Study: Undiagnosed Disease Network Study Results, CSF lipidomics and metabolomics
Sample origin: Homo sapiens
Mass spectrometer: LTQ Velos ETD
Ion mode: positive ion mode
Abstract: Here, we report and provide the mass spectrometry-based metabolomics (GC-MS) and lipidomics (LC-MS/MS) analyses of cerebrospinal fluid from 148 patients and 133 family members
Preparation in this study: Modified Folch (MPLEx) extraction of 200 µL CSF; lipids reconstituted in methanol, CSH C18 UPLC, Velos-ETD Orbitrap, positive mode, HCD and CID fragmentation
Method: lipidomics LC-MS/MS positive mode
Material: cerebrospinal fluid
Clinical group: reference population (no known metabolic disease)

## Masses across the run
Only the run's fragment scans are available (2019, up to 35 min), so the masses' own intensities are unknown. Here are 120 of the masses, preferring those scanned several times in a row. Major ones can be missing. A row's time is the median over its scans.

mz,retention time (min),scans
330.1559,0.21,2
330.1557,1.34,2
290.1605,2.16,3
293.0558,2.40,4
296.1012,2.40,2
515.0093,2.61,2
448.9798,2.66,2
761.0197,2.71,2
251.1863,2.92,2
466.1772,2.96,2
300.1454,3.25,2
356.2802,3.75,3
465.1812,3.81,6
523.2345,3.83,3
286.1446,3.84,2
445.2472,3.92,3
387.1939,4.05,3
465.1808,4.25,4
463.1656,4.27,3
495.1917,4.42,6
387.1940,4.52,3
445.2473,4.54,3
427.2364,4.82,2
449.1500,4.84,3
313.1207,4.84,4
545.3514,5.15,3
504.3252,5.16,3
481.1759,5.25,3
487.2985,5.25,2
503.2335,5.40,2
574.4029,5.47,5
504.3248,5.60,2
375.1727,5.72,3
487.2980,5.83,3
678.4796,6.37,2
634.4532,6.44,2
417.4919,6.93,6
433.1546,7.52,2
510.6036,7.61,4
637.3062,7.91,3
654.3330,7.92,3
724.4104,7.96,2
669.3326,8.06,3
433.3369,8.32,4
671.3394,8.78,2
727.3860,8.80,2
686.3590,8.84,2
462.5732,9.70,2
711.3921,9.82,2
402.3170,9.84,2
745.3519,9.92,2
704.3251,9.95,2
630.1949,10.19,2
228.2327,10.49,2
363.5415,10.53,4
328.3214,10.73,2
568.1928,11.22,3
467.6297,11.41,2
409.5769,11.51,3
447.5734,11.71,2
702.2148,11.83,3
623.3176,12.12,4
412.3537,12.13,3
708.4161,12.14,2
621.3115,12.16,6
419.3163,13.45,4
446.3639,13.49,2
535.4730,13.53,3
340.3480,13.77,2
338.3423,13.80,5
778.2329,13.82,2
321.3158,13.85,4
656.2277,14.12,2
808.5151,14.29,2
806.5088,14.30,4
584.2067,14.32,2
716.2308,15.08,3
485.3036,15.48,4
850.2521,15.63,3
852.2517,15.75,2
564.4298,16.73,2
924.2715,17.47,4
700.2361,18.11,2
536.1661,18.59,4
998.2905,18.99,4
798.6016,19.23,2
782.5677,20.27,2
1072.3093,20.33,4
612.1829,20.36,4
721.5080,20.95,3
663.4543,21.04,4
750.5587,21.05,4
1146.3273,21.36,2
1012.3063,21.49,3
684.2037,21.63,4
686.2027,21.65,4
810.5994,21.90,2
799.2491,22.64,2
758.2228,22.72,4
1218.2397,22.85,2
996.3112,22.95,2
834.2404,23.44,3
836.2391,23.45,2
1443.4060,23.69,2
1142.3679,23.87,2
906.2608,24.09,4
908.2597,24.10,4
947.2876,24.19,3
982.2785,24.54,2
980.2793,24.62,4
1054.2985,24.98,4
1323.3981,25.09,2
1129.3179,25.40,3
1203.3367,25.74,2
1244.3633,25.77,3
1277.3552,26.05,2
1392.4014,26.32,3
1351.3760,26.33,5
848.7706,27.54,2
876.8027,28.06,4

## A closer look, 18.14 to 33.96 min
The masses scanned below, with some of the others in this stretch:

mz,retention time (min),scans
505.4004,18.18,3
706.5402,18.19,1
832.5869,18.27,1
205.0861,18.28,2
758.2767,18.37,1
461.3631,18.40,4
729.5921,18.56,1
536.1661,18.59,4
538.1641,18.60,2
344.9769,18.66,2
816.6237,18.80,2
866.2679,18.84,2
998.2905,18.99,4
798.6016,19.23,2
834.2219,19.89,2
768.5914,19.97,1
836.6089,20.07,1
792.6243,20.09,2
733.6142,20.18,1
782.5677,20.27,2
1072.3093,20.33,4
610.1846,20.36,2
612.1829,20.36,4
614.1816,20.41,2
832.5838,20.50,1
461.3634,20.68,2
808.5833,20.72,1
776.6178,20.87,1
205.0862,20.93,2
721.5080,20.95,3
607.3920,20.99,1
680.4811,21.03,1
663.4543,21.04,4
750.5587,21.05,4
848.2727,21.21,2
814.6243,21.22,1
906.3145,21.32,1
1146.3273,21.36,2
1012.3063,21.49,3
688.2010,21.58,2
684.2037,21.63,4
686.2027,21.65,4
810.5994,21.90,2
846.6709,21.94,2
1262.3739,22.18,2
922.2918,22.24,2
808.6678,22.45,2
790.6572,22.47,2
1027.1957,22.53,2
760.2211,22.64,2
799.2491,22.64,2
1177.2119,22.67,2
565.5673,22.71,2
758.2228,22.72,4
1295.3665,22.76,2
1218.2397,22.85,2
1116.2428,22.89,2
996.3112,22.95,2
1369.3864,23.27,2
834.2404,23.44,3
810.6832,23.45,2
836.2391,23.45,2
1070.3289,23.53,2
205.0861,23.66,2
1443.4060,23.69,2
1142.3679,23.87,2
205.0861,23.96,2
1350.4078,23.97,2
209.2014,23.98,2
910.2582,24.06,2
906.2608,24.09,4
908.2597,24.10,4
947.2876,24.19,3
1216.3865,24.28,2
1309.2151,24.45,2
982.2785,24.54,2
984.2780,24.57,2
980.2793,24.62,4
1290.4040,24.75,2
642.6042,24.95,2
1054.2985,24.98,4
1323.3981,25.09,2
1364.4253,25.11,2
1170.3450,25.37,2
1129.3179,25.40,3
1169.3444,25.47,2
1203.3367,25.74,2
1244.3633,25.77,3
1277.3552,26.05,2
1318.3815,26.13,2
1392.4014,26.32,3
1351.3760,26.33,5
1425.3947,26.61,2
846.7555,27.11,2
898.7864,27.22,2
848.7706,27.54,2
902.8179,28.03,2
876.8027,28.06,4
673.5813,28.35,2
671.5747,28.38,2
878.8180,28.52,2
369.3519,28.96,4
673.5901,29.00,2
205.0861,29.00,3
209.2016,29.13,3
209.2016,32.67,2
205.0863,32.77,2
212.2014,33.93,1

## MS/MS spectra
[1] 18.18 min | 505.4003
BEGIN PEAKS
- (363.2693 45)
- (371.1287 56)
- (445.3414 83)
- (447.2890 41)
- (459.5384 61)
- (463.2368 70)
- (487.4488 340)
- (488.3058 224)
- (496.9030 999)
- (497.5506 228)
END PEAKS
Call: Tentative composition C30H53N2O4+. This scan alone may not settle the call. Much of the strong signal is not assigned to this ion.

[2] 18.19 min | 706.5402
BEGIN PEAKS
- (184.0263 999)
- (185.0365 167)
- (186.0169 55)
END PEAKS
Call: Tentative composition C38H77NO8P+. Another ion of the same compound would help confirm this. Much of the strong signal is not assigned to this ion.

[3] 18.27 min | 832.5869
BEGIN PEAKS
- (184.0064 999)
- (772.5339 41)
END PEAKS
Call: Tentative composition C48H83NO8P+. This scan alone may not settle the call.

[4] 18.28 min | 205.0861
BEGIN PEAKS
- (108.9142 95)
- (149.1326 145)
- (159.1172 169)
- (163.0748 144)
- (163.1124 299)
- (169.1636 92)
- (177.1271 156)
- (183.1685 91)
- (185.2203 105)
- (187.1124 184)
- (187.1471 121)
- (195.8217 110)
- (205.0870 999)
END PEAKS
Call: Tentative composition C12H13O3+. This scan alone may not settle the call.

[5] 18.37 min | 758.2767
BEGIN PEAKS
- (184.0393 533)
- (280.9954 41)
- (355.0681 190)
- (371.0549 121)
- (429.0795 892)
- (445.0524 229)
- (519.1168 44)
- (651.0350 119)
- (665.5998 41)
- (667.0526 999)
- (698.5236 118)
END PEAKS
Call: Likely siloxane background ion. This scan alone may not settle the call. Estimated probability 0.93.

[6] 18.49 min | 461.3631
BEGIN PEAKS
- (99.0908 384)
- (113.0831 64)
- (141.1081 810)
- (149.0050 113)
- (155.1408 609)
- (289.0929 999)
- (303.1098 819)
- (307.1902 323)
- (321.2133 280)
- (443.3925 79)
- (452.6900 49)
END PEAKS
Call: The ion is C29H49O4+. This scan alone may not settle the call. Much of the strong signal is not assigned to this ion.

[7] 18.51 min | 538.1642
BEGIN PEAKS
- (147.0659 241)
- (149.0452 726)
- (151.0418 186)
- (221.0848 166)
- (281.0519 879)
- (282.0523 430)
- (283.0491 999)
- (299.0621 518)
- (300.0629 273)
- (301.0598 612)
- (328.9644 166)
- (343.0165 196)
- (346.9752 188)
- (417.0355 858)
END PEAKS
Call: By mass alone: 149.0452 C5H9O5+, 147.0659 C6H11O4+.

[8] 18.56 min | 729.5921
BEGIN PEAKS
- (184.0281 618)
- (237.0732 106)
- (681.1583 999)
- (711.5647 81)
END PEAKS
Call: Tentative composition C41H82N2O6P+. This scan alone may not settle the call. Much of the strong signal is not assigned to this ion.

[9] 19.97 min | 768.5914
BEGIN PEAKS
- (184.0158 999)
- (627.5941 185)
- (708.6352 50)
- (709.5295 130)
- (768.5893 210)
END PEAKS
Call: Tentatively the lipid PC 36:2 (C44H84NO8P, [M+H-H2O]+). This scan alone may not settle the call. Estimated probability 0.69.
Peak assignments:
  768.5893: precursor
  184.0158: C7H7NO3P+

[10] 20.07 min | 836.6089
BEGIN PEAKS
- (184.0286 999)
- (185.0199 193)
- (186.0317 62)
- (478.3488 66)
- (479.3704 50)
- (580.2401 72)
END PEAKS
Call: Tentative composition C48H85NO8P+. The selected precursor is its M+2 isotope peak. Estimated probability 0.51.

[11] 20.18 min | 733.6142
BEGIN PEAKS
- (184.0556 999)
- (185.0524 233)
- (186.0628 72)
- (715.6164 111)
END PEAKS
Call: Tentative composition C42H86O7P+. This scan alone may not settle the call. Much of the strong signal is not assigned to this ion.

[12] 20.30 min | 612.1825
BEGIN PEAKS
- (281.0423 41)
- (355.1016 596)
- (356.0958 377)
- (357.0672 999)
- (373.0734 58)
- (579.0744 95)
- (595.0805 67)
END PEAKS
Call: Likely siloxane background ion. This scan alone may not settle the call. Estimated probability 0.93.

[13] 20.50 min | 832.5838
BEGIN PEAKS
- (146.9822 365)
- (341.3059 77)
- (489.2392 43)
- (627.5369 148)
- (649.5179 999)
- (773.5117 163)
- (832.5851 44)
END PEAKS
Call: Tentatively the lipid PC 38:4 (C46H84NO8P, [M+Na]+). Estimated probability 0.50.
Peak assignments:
  832.5851: precursor
  773.5117: C43H75NaO8P+
  627.5369: C41H71O4+
  489.2392: C25H39NaO6P+
  341.3059: C21H41O3+
  146.9822: C2H5NaO4P+

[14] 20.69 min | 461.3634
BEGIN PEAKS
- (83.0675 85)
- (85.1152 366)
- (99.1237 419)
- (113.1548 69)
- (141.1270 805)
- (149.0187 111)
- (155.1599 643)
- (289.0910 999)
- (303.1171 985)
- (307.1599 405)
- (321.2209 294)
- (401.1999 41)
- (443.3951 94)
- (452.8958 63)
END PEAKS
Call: The ion is C29H49O4+. This scan alone may not settle the call. Much of the strong signal is not assigned to this ion.

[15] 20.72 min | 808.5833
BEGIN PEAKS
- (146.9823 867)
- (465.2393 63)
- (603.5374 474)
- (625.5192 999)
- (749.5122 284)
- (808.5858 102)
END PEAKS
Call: Tentative composition C44H84NNaO8P+. Estimated probability 0.64. Likely class: Glycerophospholipids.
Peak assignments:
  808.5858: precursor
  749.5122: C41H75NaO8P+
  603.5374: C39H71O4+
  465.2393: C23H39NaO6P+
  146.9823: C2H5NaO4P+

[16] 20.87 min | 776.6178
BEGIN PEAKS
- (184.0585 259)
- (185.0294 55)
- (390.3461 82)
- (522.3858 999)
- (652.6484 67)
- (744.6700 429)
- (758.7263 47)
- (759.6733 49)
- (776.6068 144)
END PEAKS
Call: Tentative composition C43H87NO8P+. This scan alone may not settle the call. Much of the strong signal is not assigned to this ion.

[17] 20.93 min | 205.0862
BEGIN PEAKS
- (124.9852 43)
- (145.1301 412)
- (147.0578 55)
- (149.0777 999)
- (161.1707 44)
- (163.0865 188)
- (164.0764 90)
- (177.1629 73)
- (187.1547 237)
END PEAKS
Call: Tentative composition C12H13O3+. This scan alone may not settle the call. Much of the strong signal is not assigned to this ion.

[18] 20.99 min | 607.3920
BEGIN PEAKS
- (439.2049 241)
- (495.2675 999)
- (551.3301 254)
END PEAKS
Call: Likely formula C38H55O4P ([M+H]+, ion C38H56O4P+). Estimated probability 0.88. Likely class: Organic phosphoric acids and derivatives.
Peak assignments:
  551.3301: C34H48O4P+
  495.2675: C30H40O4P+
  439.2049: C26H32O4P+
Chance of each structure for C38H55O4P [M+H]+:
  CC(C)(C)c1ccc(OP(=O)(Oc2ccc(C(C)(C)C)cc2C(C)(C)C)Oc2ccc(C(C)(C)C)cc2C(C)(C)C)cc1 (in silico): 0.16
  (2-tert-butylphenyl) bis(2,4-ditert-butylphenyl) phosphate, CC(C)(C)c1ccc(OP(=O)(Oc2ccccc2C(C)(C)C)Oc2ccc(C(C)(C)C)cc2C(C)(C)C)c(C(C)(C)C)c1: 0.04
  none of these: 0.80

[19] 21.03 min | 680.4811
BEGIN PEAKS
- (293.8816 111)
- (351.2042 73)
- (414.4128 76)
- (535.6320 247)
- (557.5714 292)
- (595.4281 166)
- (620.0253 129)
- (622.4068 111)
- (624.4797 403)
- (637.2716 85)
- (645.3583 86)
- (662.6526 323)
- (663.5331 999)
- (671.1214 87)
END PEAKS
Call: Tentative composition C42H67NO4P+. Another ion of the same compound would help confirm this.

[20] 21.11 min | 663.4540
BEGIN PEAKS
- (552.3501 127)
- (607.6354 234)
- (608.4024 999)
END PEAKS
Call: Tentative composition C42H64O4P+. This scan alone may not settle the call. Estimated probability 0.87.
Peak assignments:
  608.4024: C38H57O4P+•
Chance of each structure for C42H63O4P [M+H]+:
  Tris(2,4-di-tert-butylphenyl)phosphate, CC(C)(C)c1ccc(OP(=O)(Oc2ccc(C(C)(C)C)cc2C(C)(C)C)Oc2ccc(C(C)(C)C)cc2C(C)(C)C)c(C(C)(C)C)c1: 0.33
  none of these: 0.67

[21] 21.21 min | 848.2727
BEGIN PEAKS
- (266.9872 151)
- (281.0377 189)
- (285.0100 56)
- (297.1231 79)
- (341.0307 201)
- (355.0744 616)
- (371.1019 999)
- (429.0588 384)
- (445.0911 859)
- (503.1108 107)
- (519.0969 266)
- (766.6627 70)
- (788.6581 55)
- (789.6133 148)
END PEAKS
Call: Likely siloxane background ion. This scan alone may not settle the call. Estimated probability 0.93.

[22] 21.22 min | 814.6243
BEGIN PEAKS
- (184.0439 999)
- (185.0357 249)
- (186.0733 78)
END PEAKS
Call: Tentative composition C46H87NO8P+. The selected precursor is its M+2 isotope peak. Estimated probability 0.60.

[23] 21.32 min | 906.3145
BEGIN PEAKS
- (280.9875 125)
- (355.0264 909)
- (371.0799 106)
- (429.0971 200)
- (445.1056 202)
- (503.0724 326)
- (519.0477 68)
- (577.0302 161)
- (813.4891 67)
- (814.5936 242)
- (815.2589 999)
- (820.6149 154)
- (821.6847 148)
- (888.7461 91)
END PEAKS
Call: Likely siloxane background ion. This scan alone may not settle the call. Estimated probability 0.93.

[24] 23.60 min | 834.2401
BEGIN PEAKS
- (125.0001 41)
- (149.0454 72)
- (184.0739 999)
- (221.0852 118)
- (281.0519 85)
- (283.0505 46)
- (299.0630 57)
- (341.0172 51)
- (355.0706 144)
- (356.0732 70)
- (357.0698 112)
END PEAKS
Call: Likely siloxane background ion. This scan alone may not settle the call. Estimated probability 0.93.

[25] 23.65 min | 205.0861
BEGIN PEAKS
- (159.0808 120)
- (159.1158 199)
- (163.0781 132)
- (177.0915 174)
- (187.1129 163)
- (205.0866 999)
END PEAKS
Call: The ion is C12H13O3+.

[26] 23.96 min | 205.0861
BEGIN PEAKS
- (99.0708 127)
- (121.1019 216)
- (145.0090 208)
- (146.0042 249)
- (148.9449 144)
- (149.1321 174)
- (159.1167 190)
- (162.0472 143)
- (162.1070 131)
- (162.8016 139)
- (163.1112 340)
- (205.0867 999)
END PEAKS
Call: The ion is C12H13O3+. This scan alone may not settle the call.

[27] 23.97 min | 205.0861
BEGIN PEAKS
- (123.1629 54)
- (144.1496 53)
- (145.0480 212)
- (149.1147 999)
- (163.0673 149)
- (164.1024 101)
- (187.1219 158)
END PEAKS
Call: The ion is C12H13O3+. This scan alone may not settle the call. Much of the strong signal is not assigned to this ion.

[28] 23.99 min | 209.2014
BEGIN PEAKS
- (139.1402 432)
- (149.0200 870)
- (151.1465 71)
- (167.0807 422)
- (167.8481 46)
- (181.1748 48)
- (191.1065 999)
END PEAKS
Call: The ion is C13H25N2+. This scan alone may not settle the call. Much of the strong signal is not assigned to this ion.

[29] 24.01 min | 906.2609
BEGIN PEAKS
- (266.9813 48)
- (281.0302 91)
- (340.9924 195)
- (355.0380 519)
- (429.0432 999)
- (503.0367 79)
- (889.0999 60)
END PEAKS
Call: Likely siloxane background ion. This scan alone may not settle the call. Estimated probability 0.93.

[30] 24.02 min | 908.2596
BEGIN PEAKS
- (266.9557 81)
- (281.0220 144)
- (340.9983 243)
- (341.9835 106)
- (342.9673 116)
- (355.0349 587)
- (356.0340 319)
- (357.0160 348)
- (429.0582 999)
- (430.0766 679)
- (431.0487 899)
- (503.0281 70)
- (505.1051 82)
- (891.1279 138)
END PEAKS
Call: Likely siloxane background ion. This scan alone may not settle the call. Estimated probability 0.93.

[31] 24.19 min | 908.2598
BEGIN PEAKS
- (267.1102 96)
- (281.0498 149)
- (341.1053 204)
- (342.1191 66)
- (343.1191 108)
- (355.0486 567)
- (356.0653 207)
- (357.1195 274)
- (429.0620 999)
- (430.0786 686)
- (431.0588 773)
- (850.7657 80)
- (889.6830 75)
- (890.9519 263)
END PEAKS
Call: Likely siloxane background ion. This scan alone may not settle the call. Estimated probability 0.93.

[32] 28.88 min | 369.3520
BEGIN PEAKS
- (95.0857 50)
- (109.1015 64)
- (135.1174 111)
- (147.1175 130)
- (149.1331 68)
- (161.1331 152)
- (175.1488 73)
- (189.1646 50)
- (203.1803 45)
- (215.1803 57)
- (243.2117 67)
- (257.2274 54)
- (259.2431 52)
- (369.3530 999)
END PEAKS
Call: The ion is C27H45+. Estimated probability 1.00. Likely class: Steroids and steroid derivatives.
Peak assignments:
  369.3530: precursor
  259.2431: C19H31+
  257.2274: C19H29+
  243.2117: C18H27+
  215.1803: C16H23+
  203.1803: C15H23+
  189.1646: C14H21+
  175.1488: C13H19+
  161.1331: C12H17+
  149.1331: C11H17+
  147.1175: C11H15+
  135.1174: C10H15+
  109.1015: C8H13+
  95.0857: C7H11+

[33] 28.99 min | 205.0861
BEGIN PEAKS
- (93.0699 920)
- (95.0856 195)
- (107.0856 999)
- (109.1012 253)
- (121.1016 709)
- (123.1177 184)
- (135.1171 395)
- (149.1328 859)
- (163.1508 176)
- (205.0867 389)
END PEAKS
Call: The ion is C12H13O3+. Estimated probability 0.97.
Peak assignments:
  205.0867: precursor
  121.1016: C9H13+
  107.0856: C8H11+
  93.0699: C7H9+

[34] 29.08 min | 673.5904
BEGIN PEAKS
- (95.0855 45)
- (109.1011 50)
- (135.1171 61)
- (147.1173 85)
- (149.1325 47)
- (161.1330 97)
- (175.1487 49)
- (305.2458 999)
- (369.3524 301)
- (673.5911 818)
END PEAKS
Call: Likely formula C45H78O2 ([M+Na]+, ion C45H78NaO2+). Estimated probability 0.97. Likely class: Steroids and steroid derivatives.
Peak assignments:
  673.5911: precursor
  369.3524: C27H45+
  305.2458: C18H34NaO2+
  175.1487: C13H19+
  161.1330: C12H17+
  149.1325: C11H17+
  147.1173: C11H15+
  135.1171: C10H15+
  109.1011: C8H13+
  95.0855: C7H11+

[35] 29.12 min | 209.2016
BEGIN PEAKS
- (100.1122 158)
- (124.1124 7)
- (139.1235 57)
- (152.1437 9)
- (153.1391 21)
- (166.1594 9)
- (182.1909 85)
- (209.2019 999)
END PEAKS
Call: Likely formula C13H24N2 ([M+H]+, ion C13H25N2+). Estimated probability 0.82.
Peak assignments:
  209.2019: precursor
  182.1909: C12H24N+
  166.1594: C11H20N+
  153.1391: C9H17N2+
  152.1437: C10H18N+
  139.1235: C8H15N2+
  124.1124: C8H14N+
  100.1122: C6H14N+

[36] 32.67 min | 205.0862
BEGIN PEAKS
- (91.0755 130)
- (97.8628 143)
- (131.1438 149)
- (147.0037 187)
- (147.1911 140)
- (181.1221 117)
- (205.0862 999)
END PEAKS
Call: Tentative composition C12H13O3+. This scan alone may not settle the call.

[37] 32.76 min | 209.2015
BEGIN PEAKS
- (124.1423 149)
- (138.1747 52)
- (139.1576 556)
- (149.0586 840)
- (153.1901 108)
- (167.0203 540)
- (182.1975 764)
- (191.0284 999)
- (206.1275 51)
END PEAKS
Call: The ion is C13H25N2+. This scan alone may not settle the call. Much of the strong signal is not assigned to this ion.

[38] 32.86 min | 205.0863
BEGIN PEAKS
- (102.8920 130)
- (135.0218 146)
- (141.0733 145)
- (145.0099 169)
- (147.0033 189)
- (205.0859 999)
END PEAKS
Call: Tentative composition C12H13O3+. This scan alone may not settle the call.

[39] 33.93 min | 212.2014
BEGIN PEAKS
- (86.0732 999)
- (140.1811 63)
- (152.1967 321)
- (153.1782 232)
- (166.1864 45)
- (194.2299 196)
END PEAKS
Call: The ion is C13H26NO+. Estimated probability 0.93.

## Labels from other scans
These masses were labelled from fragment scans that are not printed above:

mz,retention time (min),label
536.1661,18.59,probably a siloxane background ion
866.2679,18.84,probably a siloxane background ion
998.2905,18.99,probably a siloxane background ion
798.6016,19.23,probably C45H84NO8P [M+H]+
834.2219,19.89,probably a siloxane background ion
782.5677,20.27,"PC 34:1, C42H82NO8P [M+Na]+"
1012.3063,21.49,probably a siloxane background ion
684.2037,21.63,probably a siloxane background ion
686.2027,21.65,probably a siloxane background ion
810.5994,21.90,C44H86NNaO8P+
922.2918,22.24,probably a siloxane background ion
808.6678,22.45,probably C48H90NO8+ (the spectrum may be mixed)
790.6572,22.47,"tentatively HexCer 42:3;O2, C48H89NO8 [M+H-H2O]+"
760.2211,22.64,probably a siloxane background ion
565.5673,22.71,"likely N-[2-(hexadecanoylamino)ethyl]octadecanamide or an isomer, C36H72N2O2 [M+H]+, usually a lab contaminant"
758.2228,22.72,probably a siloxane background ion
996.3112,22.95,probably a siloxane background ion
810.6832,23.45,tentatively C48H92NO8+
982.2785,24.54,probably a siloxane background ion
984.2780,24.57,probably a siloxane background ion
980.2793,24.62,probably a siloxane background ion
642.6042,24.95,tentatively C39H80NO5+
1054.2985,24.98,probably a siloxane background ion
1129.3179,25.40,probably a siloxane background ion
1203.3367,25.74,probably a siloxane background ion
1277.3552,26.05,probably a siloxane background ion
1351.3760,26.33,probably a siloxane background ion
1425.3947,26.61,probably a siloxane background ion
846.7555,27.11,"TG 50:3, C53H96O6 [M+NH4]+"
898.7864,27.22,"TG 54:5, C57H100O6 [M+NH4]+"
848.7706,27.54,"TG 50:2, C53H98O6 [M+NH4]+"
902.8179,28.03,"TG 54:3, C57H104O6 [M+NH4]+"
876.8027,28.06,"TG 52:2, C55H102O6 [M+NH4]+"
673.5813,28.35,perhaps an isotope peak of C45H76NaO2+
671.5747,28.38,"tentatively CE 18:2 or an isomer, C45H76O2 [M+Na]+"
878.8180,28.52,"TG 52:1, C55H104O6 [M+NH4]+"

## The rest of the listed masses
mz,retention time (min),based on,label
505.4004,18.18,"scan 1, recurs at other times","tentatively C30H53N2O4+ (the spectrum may be mixed) (perhaps background, or a peak's tail)"
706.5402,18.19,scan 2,tentatively C38H77NO8P+ (the spectrum may be mixed)
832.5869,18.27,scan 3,tentatively C48H83NO8P+
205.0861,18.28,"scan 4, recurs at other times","tentatively C12H13O3+ (perhaps background, or a peak's tail)"
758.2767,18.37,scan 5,probably a siloxane background ion
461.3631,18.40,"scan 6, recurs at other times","probably C29H49O4+ (the spectrum may be mixed) (perhaps background, or a peak's tail)"
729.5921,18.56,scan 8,tentatively C41H82N2O6P+ (the spectrum may be mixed)
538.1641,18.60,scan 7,unassigned
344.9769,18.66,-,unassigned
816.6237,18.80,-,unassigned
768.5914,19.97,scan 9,"tentatively PC 36:2, C44H84NO8P [M+H-H2O]+"
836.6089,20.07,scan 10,perhaps an isotope peak of C48H85NO8P+
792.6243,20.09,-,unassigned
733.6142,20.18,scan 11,tentatively C42H86O7P+ (the spectrum may be mixed)
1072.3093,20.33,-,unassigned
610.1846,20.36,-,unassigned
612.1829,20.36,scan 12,probably a siloxane background ion
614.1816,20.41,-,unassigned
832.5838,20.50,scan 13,"tentatively PC 38:4, C46H84NO8P [M+Na]+"
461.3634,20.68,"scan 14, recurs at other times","probably C29H49O4+ (the spectrum may be mixed) (perhaps background, or a peak's tail)"
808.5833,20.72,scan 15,tentatively C44H84NNaO8P+
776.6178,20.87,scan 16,tentatively C43H87NO8P+ (the spectrum may be mixed)
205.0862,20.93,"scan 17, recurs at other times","tentatively C12H13O3+ (the spectrum may be mixed) (perhaps background, or a peak's tail)"
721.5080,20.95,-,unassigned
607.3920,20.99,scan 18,probably C38H55O4P [M+H]+
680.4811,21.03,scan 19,tentatively C42H67NO4P+
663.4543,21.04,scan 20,tentatively C42H64O4P+
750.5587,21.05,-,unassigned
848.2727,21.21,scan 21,probably a siloxane background ion
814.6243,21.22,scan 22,perhaps an isotope peak of C46H87NO8P+
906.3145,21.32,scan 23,probably a siloxane background ion
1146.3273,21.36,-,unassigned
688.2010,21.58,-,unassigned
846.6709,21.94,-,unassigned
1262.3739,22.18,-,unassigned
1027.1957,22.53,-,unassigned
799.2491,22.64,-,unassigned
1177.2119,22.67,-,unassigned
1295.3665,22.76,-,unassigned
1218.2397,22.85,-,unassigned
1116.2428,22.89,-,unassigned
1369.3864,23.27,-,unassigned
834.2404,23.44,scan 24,probably a siloxane background ion
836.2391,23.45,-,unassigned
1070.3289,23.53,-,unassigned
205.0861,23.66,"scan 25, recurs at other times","probably C12H13O3+ (perhaps background, or a peak's tail)"
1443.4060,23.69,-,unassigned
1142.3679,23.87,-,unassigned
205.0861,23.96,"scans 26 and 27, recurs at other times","probably C12H13O3+ (perhaps background, or a peak's tail)"
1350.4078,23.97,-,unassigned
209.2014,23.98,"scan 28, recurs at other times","probably C13H25N2+ (the spectrum may be mixed) (perhaps background, or a peak's tail)"
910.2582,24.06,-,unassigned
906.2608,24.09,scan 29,probably a siloxane background ion
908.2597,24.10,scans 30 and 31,probably a siloxane background ion
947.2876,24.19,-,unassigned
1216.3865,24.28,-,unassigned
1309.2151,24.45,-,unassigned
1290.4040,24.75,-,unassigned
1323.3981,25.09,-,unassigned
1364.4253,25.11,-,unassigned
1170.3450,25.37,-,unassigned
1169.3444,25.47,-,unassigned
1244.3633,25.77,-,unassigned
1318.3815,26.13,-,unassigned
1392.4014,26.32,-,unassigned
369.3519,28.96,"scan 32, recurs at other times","C27H45+ (perhaps background, or a peak's tail)"
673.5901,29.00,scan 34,probably C45H78O2 [M+Na]+
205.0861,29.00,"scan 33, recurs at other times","C12H13O3+ (perhaps background, or a peak's tail)"
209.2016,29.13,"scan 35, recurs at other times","probably C13H24N2 [M+H]+ (perhaps background, or a peak's tail)"
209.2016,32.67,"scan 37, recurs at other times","probably C13H25N2+ (the spectrum may be mixed) (perhaps background, or a peak's tail)"
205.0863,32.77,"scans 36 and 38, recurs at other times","tentatively C12H13O3+ (perhaps background, or a peak's tail)"
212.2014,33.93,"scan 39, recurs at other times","C13H26NO+ (perhaps background, or a peak's tail)"